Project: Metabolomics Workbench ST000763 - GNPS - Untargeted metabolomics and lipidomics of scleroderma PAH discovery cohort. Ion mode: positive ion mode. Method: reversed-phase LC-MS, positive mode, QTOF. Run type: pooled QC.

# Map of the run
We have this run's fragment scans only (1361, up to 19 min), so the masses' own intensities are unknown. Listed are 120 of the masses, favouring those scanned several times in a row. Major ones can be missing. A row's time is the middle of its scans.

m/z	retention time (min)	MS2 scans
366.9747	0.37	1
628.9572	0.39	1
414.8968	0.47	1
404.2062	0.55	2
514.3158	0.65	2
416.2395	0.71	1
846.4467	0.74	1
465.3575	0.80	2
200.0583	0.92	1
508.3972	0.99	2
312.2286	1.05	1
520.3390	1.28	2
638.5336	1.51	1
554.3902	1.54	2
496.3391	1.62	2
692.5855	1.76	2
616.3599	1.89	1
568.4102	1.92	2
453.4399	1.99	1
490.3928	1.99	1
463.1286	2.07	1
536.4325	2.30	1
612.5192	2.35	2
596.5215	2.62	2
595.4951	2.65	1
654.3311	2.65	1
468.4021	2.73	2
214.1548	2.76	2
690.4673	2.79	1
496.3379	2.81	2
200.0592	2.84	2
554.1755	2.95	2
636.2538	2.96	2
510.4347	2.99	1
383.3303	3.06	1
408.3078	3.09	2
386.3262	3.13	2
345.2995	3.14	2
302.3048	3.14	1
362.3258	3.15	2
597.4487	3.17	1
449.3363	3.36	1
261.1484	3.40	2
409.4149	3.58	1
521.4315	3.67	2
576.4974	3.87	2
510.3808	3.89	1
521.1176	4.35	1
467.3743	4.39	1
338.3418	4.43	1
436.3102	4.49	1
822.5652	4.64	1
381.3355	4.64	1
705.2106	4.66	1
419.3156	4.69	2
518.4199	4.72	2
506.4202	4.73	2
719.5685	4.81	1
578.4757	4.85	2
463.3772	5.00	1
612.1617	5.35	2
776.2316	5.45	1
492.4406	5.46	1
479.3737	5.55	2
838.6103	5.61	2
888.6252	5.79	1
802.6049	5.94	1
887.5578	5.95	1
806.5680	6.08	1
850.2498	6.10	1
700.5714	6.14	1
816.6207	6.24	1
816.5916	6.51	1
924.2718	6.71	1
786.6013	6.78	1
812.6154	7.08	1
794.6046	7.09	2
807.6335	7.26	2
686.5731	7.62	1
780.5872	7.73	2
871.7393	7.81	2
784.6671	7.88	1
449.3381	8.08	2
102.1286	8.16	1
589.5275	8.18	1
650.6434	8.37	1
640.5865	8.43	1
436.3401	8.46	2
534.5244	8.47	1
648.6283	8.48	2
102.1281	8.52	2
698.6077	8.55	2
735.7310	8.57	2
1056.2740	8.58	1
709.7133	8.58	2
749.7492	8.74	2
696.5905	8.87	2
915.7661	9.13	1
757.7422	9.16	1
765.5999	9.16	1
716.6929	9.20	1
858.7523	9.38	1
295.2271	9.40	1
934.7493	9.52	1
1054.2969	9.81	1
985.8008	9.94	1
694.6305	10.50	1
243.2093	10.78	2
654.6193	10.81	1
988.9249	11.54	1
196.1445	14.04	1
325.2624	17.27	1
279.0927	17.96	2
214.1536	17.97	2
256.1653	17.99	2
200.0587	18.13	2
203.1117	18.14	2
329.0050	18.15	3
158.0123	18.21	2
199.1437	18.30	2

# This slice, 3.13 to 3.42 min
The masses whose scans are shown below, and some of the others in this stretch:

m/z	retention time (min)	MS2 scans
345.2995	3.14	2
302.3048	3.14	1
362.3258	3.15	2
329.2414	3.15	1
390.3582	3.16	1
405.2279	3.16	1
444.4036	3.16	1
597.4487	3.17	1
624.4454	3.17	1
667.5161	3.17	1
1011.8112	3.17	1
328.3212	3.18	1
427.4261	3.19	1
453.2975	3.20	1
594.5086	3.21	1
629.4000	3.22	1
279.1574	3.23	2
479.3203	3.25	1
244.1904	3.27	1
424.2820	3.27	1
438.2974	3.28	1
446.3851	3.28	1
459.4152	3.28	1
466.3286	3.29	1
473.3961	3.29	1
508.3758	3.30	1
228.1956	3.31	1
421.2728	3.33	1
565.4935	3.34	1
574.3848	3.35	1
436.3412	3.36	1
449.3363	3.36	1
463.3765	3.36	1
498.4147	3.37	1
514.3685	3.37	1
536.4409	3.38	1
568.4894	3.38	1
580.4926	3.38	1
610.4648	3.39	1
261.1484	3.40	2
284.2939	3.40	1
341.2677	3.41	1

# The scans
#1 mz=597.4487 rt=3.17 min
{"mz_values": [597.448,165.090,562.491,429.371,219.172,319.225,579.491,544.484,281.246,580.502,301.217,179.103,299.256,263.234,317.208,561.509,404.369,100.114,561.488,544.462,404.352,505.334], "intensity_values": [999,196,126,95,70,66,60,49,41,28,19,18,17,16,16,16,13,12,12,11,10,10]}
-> Best ion formula, uncertain: C36H62NaO5+. This ion alone may not settle the call.
Peak formulas, by exact mass:
165.090 C10H13O2+
219.172 C13H24NaO+
263.234 C16H32NaO+
301.217 C20H29O2+
317.208 C18H30NaO3+
597.448 C36H62NaO5+ (precursor)

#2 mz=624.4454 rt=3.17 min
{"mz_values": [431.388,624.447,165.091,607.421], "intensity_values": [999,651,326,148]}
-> Ion C35H62NO8+, likely [M+NH4]+ of C35H58O8; structure open.
Ranked candidates for C35H58O8 [M+NH4]+:
Cc1c(C)c2c(c(C)c1OC1OC(C(=O)O)C(O)C(O)C1O)CCC(C)(CCCC(C)CCCC(C)CCCC(C)C)O2 (in silico), p=0.23
none of these, p=0.77
Peak formulas, by exact mass:
165.091 C10H13O2+
431.388 C29H51O2+
607.421 C35H59O8+ (loss of NH3)
624.447 C35H62NO8+ (precursor)

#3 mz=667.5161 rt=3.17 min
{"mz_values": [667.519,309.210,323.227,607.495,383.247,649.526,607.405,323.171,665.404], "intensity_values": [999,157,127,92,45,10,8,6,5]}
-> Mass differences fit C2H4O2 to 607.495. Ranked ion formulas (unconfirmed): C36H77O6P2+, score 0.20.

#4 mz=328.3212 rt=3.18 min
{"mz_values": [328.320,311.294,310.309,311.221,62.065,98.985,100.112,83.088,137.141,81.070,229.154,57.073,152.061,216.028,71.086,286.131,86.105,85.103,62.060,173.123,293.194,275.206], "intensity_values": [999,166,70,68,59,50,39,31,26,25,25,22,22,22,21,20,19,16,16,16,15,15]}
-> [M+H]+ of C20H41NO2; a weak lead is NAE 18:0, CCCCCCCCCCCCCCCCCC(=O)NCCO or something close to it.

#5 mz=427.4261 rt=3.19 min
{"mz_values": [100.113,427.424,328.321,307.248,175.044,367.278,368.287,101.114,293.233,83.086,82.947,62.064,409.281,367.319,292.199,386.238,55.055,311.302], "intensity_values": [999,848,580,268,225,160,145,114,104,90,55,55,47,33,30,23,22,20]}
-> Small ions: 100.113 C6H14N+, 83.086 C6H11+. Ranked ion formulas (unconfirmed): C26H55N2O2+, score 0.15.

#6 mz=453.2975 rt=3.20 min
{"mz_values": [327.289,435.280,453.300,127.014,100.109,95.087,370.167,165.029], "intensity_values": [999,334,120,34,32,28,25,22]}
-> Ion C22H46O7P+, likely [M+H]+ of C22H45O7P; structure open.
Ranked candidates for C22H45O7P [M+H]+:
CCCCCCCCCCCCCCCCC(=O)OCC(O)COP(=O)(OC)OC (in silico), p=0.15
none of these, p=0.85
Peak formulas, by exact mass:
327.289 C20H39O3+
453.300 C22H46O7P+ (precursor)

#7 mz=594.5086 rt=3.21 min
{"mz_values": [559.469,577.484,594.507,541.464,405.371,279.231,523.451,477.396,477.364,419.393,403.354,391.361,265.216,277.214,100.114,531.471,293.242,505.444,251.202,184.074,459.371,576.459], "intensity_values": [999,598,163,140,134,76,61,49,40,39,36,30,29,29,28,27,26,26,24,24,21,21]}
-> Ion C36H68NO5+, likely [M+NH4]+ of C36H64O5; structure open.
Peak formulas, by exact mass:
279.231 C18H31O2+
405.371 C27H49O2+
477.396 C30H53O4+
523.451 C36H59O2+
541.464 C36H61O3+ (loss of 2 H2O + NH3)
559.469 C36H63O4+ (loss of H2O + NH3)
577.484 C36H65O5+ (loss of NH3)
594.507 C36H68NO5+ (precursor)

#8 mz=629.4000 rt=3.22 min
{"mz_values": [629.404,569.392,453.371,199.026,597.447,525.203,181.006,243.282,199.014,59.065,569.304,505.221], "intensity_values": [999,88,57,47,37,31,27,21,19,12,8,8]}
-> Elutes with scan 2, and the two masses fit one molecule, C35H58O8, as [M+NH4]+ there and [M+Na]+ here. So this ion is probably C35H58NaO8+.

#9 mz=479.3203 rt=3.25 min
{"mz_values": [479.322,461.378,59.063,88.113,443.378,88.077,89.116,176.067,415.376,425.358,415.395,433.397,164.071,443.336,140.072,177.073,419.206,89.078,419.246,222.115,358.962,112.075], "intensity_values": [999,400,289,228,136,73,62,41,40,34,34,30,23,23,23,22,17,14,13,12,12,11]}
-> Small ions: 140.072 C7H10NO2+, 88.113 C5H14N+.

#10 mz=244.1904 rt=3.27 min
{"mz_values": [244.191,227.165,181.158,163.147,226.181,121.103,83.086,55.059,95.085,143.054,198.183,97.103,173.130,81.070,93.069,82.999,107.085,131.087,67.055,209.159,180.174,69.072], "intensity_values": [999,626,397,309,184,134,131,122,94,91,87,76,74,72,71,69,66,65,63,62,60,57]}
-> The ion is C13H26NO3+.
Peak formulas, by exact mass:
67.055 C5H7+
81.070 C6H9+
83.086 C6H11+
93.069 C7H9+
95.085 C7H11+
107.085 C8H11+
163.147 C12H19+
180.174 C12H22N+ (loss of CH2O2 + H2O)
181.158 C12H21O+ (loss of CH5NO2)
226.181 C13H24NO2+ (loss of H2O)
227.165 C13H23O3+ (loss of NH3)
244.191 C13H26NO3+ (precursor)

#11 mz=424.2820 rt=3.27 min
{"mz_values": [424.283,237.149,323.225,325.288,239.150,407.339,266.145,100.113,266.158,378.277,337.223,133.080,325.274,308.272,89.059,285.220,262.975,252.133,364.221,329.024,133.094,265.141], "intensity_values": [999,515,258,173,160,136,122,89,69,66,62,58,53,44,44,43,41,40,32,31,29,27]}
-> Mass differences fit CH2O2 to 378.277. Small ions: 100.113 C6H14N+, 89.059 C4H9O2+.

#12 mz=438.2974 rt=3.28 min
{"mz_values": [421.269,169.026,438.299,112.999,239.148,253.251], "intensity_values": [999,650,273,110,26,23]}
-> Ranked ion formulas (unconfirmed): C21H45NO6P+, score 0.80. If C21H45NO6P+: assigned ions: 421.269 C21H42O6P+, 169.026 C4H10O5P+, 112.999 CH6O4P+.

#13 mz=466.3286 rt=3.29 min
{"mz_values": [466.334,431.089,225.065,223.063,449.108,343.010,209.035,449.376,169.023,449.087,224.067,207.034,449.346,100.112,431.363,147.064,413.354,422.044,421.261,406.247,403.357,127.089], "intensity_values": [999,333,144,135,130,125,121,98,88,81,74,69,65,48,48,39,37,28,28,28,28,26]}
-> Small ions: 100.112 C6H14N+.

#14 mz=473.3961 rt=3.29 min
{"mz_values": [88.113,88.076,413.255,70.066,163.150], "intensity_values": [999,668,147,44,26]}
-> Small ions: 88.113 C5H14N+, 88.076 C4H10NO+.

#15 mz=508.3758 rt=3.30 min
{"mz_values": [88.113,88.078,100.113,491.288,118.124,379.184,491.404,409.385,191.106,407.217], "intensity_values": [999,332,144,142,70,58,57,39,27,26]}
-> Small ions: 118.124 C6H16NO+, 100.113 C6H14N+, 88.113 C5H14N+.

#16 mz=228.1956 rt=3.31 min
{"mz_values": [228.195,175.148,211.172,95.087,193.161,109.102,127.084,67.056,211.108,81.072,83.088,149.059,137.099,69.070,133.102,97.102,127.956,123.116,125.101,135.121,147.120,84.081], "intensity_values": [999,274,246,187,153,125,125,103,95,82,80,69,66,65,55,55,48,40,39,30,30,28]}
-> The ion is C13H26NO2+. A better scan would help confirm this.

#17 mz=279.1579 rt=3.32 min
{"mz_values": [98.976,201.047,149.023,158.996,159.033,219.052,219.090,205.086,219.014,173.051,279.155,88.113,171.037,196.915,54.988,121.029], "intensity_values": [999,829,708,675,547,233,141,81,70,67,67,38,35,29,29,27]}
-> Best ion formula, uncertain: C16H23O4+. May be an in-source fragment. Much of the strong signal is not assigned to this ion.

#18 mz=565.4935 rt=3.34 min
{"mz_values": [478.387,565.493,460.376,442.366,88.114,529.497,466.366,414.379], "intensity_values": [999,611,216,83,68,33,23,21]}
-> Ranked ion formulas (unconfirmed): C34H65N2O4+, score 0.51.

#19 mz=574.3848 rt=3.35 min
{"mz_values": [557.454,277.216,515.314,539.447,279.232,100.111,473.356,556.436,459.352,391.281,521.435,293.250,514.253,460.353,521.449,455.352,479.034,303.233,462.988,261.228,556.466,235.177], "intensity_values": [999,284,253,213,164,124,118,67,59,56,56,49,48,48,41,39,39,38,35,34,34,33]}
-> Best ion formula, uncertain: C28H58NNaO7P+. A better scan would help confirm this.

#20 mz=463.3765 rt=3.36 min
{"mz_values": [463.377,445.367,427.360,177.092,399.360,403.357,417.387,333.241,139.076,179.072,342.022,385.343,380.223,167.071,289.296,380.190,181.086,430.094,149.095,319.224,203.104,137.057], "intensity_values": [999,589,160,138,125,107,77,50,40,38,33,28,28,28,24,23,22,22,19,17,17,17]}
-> Ion C29H51O4+, likely [M+H]+ of C29H50O4; structure open.
Ranked candidates for C29H50O4 [M+H]+:
CC1=C(C)C(=O)C2(CCC(C)(O)CCCC(C)CCCC(C)CCCC(C)C)OC2(C)C1=O, p=0.12
Alpha-Tocospiro A, CC(=O)C1(O)C(C)=C(C)C(=O)C12CCC(C)(CCCC(C)CCCC(C)CCCC(C)C)O2, p=0.11
CC1=C(CCC(C)(O)CCCC(C)CCCC(C)CCCC(C)C)C(=O)C2(C)OC2(C)C1=O, p=0.11
CC(=O)C12OC(C)(CCCC(C)CCCC(C)CCCC(C)C)CCC1(O)C(=O)C(C)=C2C, p=0.05
CC1=C2CCC(C)(CCCC(C)CCCC(C)CCCC(C)C)OC23OC3(C)C(C)(O)C1=O, p=0.03
none of these, p=0.58
Peak formulas, by exact mass:
139.076 C8H11O2+
167.071 C9H11O3+
177.092 C11H13O2+
333.241 C21H33O3+
399.360 C28H47O+ (loss of CH2O2 + H2O)
403.357 C27H47O2+ (loss of C2H4O2)
445.367 C29H49O3+ (loss of H2O)
463.377 C29H51O4+ (precursor)

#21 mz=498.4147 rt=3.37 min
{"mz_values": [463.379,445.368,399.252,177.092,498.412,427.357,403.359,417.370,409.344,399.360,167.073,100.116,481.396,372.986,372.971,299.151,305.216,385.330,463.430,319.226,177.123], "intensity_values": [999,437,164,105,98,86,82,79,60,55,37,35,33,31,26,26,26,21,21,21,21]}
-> Ion C29H56NO5+, likely [M+NH4]+ of C29H52O5; structure open.
Peak formulas, by exact mass:
177.092 C11H13O2+
399.360 C28H47O+
403.359 C27H47O2+
409.344 C29H45O+
417.370 C28H49O2+
427.357 C29H47O2+
445.368 C29H49O3+ (loss of 2 H2O + NH3)
463.379 C29H51O4+ (loss of H2O + NH3)
498.412 C29H56NO5+ (precursor)

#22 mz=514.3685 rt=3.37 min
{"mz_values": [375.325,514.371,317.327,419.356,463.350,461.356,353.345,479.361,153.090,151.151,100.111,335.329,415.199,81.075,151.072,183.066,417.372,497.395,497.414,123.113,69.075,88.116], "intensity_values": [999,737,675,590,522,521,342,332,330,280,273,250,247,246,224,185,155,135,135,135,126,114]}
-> Small ions: 100.111 C6H14N+.

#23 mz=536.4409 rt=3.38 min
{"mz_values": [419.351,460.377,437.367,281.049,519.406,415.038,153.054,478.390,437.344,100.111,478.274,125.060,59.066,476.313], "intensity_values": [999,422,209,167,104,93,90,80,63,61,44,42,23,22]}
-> Small ions: 100.111 C6H14N+. Ranked ion formulas (unconfirmed): C31H58N3O4+, score 0.09.

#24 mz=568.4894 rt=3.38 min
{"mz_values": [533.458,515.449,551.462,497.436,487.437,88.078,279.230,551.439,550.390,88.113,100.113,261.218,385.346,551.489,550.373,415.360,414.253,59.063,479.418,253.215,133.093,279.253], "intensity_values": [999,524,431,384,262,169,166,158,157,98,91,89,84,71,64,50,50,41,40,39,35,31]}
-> Best ion formula, uncertain: C34H66NO5+.
Peak formulas, by exact mass:
279.230 C18H31O2+
487.437 C29H59O5+ (loss of C5H7N)
497.436 C34H57O2+
515.449 C34H59O3+ (loss of 2 H2O + NH3)
533.458 C34H61O4+ (loss of H2O + NH3)

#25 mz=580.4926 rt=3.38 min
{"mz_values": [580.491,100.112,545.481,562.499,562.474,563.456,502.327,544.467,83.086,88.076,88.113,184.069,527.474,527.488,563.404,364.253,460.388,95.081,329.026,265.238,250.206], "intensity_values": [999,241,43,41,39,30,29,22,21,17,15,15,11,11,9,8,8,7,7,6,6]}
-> Tentatively the lipid Cer 35:3;O4 (C35H65NO5, [M+H]+). A better scan would help confirm this.
Peak formulas, by exact mass:
83.086 C6H11+
88.076 C4H10NO+
100.112 C6H14N+
545.481 C35H63NO3+•
580.491 C35H66NO5+ (precursor)

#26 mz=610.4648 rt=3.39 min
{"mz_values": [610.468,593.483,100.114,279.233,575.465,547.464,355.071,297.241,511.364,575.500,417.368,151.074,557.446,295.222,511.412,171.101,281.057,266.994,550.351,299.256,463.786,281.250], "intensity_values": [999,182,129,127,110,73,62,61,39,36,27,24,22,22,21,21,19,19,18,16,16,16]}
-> No annotation.

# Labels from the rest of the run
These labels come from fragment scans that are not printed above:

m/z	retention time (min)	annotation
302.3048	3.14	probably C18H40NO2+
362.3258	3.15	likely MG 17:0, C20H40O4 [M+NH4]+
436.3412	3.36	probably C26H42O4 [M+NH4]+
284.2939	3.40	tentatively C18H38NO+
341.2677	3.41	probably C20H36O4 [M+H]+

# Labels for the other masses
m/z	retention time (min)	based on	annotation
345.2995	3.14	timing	probably [M+H]+ of the molecule that gives 362.3258 (likely MG 17:0)
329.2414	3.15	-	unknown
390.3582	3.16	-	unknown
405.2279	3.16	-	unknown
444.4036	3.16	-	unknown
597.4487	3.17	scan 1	tentatively C36H62NaO5+
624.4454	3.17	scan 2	probably C35H58O8 [M+NH4]+
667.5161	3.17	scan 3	unknown
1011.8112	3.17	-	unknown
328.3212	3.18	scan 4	tentatively NAE 18:0 or an isomer, C20H41NO2 [M+H]+
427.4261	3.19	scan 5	unknown
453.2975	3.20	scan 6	probably C22H45O7P [M+H]+
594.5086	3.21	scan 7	probably C36H64O5 [M+NH4]+
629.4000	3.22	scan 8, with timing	probably [M+Na]+ of the molecule that gives 624.4454 (C35H58O8)
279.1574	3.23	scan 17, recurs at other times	tentatively C16H23O4+ (the spectrum may be mixed) (perhaps background, or a peak's tail)
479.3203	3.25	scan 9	unknown
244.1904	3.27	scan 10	C13H26NO3+
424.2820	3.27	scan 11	unknown
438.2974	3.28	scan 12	unknown
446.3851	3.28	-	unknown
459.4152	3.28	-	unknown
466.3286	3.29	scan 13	unknown
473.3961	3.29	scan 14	unknown
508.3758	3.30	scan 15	unknown
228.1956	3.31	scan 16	probably C13H26NO2+
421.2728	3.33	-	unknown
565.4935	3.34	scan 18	unknown
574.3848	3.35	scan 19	tentatively C28H58NNaO7P+
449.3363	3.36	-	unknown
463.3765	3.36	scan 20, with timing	probably [M+H-H2O]+ of the molecule that gives 498.4147 (C29H52O5)
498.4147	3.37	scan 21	probably C29H52O5 [M+NH4]+
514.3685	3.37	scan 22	unknown
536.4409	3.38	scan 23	unknown
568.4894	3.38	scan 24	tentatively C34H66NO5+
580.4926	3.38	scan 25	tentatively Cer 35:3;O4, C35H65NO5 [M+H]+
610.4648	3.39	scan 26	unknown
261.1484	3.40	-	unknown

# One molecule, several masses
- At 3.15 min, 2 masses probably come from one molecule, likely MG 17:0 (C20H40O4): 362.3258 [M+NH4]+ and 345.2995 [M+H]+.
- At 3.17 min, 2 masses probably come from one molecule, C35H58O8: 624.4454 [M+NH4]+ and 629.4000 [M+Na]+.
- At 3.37 min, 2 masses probably come from one molecule, C29H52O5: 498.4147 [M+NH4]+ and 463.3765 [M+H-H2O]+.